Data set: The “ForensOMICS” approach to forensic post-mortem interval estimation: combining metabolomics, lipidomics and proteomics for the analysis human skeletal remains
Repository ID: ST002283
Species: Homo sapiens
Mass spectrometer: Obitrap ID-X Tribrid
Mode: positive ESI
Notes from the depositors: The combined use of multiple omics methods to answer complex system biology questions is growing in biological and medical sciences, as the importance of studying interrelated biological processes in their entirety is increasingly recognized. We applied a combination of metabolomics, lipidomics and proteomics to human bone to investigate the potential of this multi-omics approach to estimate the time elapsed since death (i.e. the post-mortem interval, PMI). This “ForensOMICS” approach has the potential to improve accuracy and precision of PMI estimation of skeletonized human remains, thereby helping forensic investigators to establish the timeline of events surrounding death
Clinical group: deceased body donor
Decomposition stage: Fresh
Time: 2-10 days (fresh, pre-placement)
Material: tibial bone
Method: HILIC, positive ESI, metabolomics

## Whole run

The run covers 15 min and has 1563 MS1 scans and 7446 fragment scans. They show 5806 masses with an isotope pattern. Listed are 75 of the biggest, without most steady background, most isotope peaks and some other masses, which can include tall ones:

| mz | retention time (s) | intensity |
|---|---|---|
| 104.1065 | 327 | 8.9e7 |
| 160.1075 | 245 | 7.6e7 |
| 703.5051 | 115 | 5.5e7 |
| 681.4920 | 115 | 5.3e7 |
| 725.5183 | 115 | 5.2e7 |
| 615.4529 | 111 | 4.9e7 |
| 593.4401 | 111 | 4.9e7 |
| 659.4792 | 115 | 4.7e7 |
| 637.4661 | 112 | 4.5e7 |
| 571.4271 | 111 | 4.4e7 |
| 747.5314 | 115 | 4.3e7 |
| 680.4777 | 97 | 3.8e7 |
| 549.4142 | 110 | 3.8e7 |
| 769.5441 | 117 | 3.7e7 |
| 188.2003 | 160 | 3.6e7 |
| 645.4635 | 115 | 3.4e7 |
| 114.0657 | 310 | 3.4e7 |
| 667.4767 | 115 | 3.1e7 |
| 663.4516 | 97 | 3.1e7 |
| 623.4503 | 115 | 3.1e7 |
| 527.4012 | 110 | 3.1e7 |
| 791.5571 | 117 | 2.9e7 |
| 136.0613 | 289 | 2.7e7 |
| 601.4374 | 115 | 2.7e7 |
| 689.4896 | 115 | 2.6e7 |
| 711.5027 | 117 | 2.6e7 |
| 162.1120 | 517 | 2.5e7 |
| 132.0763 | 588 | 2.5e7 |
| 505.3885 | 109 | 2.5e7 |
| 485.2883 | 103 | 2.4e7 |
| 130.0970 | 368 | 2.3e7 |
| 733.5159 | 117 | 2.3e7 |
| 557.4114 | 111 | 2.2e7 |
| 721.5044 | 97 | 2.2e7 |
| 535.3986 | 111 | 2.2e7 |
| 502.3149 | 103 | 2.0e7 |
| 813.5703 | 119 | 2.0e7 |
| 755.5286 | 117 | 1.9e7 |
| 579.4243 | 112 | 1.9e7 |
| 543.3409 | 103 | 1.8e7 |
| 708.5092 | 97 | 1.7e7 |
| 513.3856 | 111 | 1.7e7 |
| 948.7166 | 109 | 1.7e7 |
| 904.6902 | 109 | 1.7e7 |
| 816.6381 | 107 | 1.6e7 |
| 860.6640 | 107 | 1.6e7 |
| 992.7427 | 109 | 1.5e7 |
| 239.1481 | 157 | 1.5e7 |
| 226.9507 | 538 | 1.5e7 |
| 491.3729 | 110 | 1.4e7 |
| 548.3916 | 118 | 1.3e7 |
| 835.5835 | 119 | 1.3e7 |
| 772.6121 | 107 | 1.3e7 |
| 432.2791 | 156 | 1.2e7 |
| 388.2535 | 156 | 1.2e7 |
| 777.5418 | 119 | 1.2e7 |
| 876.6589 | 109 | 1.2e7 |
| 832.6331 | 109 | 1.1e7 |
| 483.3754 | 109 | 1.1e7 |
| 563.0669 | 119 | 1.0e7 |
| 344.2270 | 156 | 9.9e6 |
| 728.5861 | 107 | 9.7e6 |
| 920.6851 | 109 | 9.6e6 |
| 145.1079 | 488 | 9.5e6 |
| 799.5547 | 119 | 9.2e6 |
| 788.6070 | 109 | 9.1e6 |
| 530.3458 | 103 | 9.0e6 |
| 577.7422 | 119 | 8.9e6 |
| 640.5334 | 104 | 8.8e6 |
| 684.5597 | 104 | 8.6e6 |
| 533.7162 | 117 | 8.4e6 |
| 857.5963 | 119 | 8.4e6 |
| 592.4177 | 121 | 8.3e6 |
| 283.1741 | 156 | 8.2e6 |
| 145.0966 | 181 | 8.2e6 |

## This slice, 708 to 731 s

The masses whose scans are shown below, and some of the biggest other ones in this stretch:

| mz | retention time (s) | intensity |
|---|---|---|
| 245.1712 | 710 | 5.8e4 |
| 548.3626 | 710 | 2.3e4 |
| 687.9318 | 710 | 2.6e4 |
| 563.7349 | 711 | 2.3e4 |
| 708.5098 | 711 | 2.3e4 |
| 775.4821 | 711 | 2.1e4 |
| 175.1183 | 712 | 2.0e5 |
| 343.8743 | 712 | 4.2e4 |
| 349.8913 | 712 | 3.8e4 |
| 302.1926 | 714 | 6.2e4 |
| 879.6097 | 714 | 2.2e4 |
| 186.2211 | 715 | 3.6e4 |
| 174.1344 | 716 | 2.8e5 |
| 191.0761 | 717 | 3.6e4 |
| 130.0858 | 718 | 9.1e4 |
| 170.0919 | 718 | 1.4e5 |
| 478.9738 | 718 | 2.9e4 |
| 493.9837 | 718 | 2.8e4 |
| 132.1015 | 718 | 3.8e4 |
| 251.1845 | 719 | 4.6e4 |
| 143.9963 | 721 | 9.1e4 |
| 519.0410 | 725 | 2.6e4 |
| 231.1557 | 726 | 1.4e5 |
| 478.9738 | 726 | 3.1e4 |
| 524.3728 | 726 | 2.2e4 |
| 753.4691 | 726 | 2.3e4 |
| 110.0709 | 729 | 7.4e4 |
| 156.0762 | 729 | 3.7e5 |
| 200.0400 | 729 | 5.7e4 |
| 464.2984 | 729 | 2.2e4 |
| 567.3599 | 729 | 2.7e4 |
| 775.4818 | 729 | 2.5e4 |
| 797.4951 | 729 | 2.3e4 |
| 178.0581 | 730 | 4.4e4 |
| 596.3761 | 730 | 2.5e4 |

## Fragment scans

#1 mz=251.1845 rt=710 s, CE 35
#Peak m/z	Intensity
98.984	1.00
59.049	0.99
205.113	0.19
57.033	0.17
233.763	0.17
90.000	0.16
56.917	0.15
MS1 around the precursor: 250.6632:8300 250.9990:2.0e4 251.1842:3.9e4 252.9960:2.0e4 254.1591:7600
Best ion formula, uncertain: C12H27O5+. A better scan would help confirm this. Much of the strong signal is not assigned to this ion.

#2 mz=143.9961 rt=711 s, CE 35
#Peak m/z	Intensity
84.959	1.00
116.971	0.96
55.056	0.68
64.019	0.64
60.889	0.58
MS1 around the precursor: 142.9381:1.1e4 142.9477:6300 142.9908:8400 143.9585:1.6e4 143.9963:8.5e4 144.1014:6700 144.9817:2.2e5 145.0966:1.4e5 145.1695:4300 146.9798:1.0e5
Reads as inorganic or metal-containing ion.

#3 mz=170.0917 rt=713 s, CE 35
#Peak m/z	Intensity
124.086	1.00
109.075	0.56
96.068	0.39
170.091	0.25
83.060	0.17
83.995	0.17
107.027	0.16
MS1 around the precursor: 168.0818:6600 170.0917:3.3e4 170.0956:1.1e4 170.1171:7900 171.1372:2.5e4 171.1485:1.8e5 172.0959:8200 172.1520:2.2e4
Likely 1-Methyl-L-histidine, Cn1cnc(CC(N)C(=O)O)c1 (C7H11N3O2, [M+H]+).
Peak assignments:
83.060: C4H7N2+ (piece *c1cn(C)cn1)
83.995: C2N2O2+•
109.075: C6H9N2+ (loss of CH3NO2)
124.086: C6H10N3+ (loss of CH2O2)
170.091: C7H12N3O2+ precursor
Possible structures for C7H11N3O2 [M+H]+ (probability):
0.76 1-Methyl-L-histidine, Cn1cnc(CC(N)C(=O)O)c1
0.04 3-methylhistidine, Cn1cncc1CC(N)C(=O)O
0.20 not listed

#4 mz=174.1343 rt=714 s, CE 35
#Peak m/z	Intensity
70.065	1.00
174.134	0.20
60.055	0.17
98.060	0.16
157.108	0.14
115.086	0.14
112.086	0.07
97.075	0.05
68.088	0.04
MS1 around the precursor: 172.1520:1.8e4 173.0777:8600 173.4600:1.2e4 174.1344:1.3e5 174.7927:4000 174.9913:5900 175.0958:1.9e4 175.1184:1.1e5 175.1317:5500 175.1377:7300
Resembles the [M+H]+ spectrum of Arginine (N=C(N)NCCCC(N)C(=O)O, m/z 175.1190); the precursor differs by +HN -O. Ion C6H16N5O+, neutral C6H15N5O. Probably O replaced by NH (such as acid to amide); the site is not known. The scaffold is a hypothesis.
Peak assignments:
70.065: C4H8N+ (loss of C2H8N4O)
97.075: C5H9N2+ (loss of CH7N3O)
112.086: C5H10N3+ (loss of CH6N2O)
115.086: C5H11N2O+ (loss of CH5N3)
157.108: C6H13N4O+ (loss of NH3)
174.134: C6H16N5O+ precursor

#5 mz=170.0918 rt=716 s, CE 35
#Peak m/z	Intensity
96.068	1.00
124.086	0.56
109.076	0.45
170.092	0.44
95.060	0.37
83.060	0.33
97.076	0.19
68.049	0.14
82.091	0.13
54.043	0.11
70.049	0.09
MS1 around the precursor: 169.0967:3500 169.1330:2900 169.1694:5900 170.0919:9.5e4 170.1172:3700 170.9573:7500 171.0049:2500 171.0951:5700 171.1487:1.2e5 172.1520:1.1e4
[M+H]+ of C7H11N3O2; best candidate, uncertain: 3-methylhistidine, Cn1cncc1CC(N)C(=O)O.
Peak assignments:
68.049: C4H6N+ (loss of C3H6N2O2)
83.060: C4H7N2+ (loss of C3H5NO2)
95.060: C5H7N2+ (loss of C2H5NO2)
97.076: C5H9N2+ (loss of C2H3NO2)
109.076: C6H9N2+ (loss of CH3NO2)
124.086: C6H10N3+ (loss of CH2O2)
170.092: C7H12N3O2+ precursor
Possible structures for C7H11N3O2 [M+H]+ (probability):
0.57 3-methylhistidine, Cn1cncc1CC(N)C(=O)O
0.19 1-Methyl-L-histidine, Cn1cnc(CC(N)C(=O)O)c1
0.24 not listed

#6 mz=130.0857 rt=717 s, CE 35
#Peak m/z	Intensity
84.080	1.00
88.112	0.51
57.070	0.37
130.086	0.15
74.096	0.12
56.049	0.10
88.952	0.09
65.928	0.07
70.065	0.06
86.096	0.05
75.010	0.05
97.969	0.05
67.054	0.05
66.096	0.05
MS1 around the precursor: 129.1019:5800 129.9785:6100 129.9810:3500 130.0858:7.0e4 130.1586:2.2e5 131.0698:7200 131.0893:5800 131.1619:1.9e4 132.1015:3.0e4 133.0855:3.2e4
Likely formula C6H11NO2 ([M+H]+, ion C6H12NO2+).
Peak assignments:
56.049: C3H6N+ (loss of C3H6O2)
57.070: C4H9+ (loss of C2H3NO2)
67.054: C5H7+ (loss of CH5NO2)
70.065: C4H8N+ (loss of C2H4O2)
74.096: C4H12N+ (loss of C2O2)
84.080: C5H10N+ (loss of CH2O2)
86.096: C5H12N+ (loss of CO2)
130.086: C6H12NO2+ precursor
Possible structures for C6H11NO2 [M+H]+ (probability):
0.04 2-iminohexanoic acid, CCCCC(=N)C(=O)O
0.04 2-imino-3-methylpentanoic acid, CCC(C)C(=N)C(=O)O
0.03 Pipecolic acid, O=C(O)C1CCCCN1
0.89 not listed

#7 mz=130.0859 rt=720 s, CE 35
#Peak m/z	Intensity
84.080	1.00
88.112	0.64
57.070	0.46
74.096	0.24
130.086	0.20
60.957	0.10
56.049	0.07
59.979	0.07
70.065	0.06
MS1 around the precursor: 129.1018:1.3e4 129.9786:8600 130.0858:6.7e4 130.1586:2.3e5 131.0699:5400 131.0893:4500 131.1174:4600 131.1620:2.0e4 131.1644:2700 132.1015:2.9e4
Likely formula C6H11NO2 ([M+H]+, ion C6H12NO2+).
Peak assignments:
56.049: C3H6N+ (loss of C3H6O2)
57.070: C4H9+ (loss of C2H3NO2)
70.065: C4H8N+ (loss of C2H4O2)
74.096: C4H12N+ (loss of C2O2)
84.080: C5H10N+ (loss of CH2O2)
130.086: C6H12NO2+ precursor
Possible structures for C6H11NO2 [M+H]+ (probability):
0.10 Pipecolic acid, O=C(O)C1CCCCN1
0.04 2-iminohexanoic acid, CCCCC(=N)C(=O)O
0.04 cycloleucine, NC1(C(=O)O)CCCC1
0.04 4-Methyl-2-pyroolidine carboxylic acid, CC1CNC(C(=O)O)C1
0.78 not listed

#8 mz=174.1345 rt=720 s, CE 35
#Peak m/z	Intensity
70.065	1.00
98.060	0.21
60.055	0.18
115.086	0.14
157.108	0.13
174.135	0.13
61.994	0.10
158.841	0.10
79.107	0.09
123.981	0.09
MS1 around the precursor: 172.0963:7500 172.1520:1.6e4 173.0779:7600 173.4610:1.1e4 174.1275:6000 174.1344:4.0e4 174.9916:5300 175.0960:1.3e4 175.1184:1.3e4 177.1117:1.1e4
Likely formula C6H15N5O ([M+H]+, ion C6H16N5O+).
Peak assignments:
70.065: C4H8N+ (loss of C2H8N4O)
115.086: C5H11N2O+ (loss of CH5N3)
157.108: C6H13N4O+ (loss of NH3)
174.135: C6H16N5O+ precursor
Possible structures for C6H15N5O [M+H]+ (probability):
0.44 2-amino-5-carbamimidamidopentanimidic acid, N=C(N)NCCCC(N)C(N)=O
0.56 not listed

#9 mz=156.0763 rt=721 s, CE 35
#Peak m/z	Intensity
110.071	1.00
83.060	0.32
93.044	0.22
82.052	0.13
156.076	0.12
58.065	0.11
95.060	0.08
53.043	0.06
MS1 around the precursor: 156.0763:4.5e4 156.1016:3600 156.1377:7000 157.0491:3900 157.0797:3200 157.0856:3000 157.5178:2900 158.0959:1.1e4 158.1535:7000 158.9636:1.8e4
Putatively histidine (C6H9N3O2, [M+H]+): NC(Cc1cnc[nH]1)C(=O)O.
Peak assignments:
83.060: C4H7N2+ (piece *Cc1cnc[nH]1)
93.044: C5H5N2+ (loss of CH5NO2)
95.060: C5H7N2+ (loss of CH3NO2)
110.071: C5H8N3+ histidine immonium
156.076: C6H10N3O2+ precursor

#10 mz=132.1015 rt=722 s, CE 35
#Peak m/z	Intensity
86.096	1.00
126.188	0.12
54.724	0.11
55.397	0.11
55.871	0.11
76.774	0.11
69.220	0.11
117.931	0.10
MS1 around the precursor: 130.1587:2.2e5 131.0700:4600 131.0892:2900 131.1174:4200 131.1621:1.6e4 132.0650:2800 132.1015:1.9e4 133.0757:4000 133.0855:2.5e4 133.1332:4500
Likely formula C6H13NO2 ([M+H]+, ion C6H14NO2+). A better scan would help confirm this.
Peak assignments:
86.096: C5H12N+ (loss of CH2O2)

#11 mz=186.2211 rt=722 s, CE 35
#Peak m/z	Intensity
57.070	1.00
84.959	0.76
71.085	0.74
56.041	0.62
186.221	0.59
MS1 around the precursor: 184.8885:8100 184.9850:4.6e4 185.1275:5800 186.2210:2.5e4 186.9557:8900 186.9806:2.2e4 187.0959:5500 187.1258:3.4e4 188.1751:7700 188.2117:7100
Composition C12H28N+; not identified further.
Peak assignments:
57.070: C4H9+ (loss of C8H19N)
71.085: C5H11+ (loss of C7H17N)
186.221: C12H28N+ precursor

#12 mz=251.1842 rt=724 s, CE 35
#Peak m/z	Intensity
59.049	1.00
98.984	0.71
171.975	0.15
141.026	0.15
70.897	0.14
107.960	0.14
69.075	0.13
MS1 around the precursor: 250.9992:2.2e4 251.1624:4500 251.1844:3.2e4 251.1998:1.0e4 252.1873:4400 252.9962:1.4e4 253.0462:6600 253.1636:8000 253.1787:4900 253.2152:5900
Composition C12H27O5+; not identified further. A better scan would help confirm this. Much of the strong signal is not assigned to this ion. The spectrum may be mixed.

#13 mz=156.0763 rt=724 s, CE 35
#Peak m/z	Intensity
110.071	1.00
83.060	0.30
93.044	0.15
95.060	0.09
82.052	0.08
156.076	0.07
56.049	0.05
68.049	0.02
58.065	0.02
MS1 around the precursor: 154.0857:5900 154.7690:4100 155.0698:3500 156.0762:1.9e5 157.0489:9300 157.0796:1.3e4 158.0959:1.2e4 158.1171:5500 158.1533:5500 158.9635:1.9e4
[M+H]+, C6H9N3O2, NC(Cc1cnc[nH]1)C(=O)O, histidine [level 2].
Peak assignments:
56.049: C3H6N+ (loss of C3H4N2O2)
68.049: C4H6N+ (loss of C2H4N2O2)
83.060: C4H7N2+ (piece *Cc1cnc[nH]1)
93.044: C5H5N2+ (loss of CH5NO2)
95.060: C5H7N2+ (loss of CH3NO2)
110.071: C5H8N3+ histidine immonium
156.076: C6H10N3O2+ precursor

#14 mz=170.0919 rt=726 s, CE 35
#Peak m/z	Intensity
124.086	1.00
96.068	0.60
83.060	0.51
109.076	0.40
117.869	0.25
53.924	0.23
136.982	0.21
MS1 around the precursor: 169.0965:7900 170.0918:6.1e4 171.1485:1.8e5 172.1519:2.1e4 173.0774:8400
Likely formula C7H11N3O2 ([M+H]+, ion C7H12N3O2+).
Peak assignments:
83.060: C4H7N2+ (loss of C3H5NO2)
109.076: C6H9N2+ (loss of CH3NO2)
124.086: C6H10N3+ (loss of CH2O2)
Possible structures for C7H11N3O2 [M+H]+ (probability):
0.39 1-Methyl-L-histidine, Cn1cnc(CC(N)C(=O)O)c1
0.29 3-methylhistidine, Cn1cncc1CC(N)C(=O)O
0.32 not listed

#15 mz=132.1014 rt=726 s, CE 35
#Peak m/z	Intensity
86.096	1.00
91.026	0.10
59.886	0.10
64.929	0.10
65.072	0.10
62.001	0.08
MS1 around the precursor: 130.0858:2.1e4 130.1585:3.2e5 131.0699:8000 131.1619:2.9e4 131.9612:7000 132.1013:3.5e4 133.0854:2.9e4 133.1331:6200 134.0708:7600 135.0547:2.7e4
Likely formula C6H13NO2 ([M+H]+, ion C6H14NO2+).
Peak assignments:
86.096: C5H12N+ (loss of CH2O2)

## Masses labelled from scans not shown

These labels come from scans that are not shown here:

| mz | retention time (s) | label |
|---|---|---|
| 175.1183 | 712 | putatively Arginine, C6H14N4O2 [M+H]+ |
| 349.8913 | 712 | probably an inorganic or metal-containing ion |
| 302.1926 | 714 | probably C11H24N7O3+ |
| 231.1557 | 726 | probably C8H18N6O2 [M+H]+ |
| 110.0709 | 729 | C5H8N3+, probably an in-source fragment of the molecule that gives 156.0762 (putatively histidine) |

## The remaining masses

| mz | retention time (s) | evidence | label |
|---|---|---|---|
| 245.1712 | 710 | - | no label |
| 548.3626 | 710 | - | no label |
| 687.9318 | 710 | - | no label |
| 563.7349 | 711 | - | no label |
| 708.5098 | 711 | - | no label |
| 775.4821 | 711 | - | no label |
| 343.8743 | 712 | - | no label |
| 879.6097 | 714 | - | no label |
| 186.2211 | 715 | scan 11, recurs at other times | C12H28N+ (perhaps background, or a peak's tail) |
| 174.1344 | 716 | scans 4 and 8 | probably C6H15N5O [M+H]+ |
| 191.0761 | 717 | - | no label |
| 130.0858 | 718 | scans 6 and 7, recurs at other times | probably C6H11NO2 [M+H]+ (perhaps background, or a peak's tail) |
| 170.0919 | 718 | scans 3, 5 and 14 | likely 1-Methyl-L-histidine, C7H11N3O2 [M+H]+ |
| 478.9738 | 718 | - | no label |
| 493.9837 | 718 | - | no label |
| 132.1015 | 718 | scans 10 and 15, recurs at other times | probably C6H13NO2 [M+H]+ (perhaps background, or a peak's tail) |
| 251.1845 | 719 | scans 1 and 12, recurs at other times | tentatively C12H27O5+ (the spectrum may be mixed) (perhaps background, or a peak's tail) |
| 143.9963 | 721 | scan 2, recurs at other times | probably an inorganic or metal-containing ion (perhaps background, or a peak's tail) |
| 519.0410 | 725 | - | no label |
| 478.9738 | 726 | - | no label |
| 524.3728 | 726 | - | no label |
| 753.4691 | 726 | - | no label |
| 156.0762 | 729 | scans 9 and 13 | putatively histidine, C6H9N3O2 [M+H]+ |
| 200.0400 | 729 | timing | probably [M+2Na-H]+ of the molecule that gives 156.0762 (putatively histidine) |
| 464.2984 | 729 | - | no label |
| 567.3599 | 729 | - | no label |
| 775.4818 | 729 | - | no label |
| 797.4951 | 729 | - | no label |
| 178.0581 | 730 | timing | probably [M+Na]+ of the molecule that gives 156.0762 (putatively histidine) |
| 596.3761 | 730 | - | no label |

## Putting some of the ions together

- At 729 s, 4 masses probably come from one molecule, putatively histidine (C6H9N3O2): 156.0762 [M+H]+, 178.0581 [M+Na]+, 200.0400 [M+2Na-H]+ and 110.0709 fragment.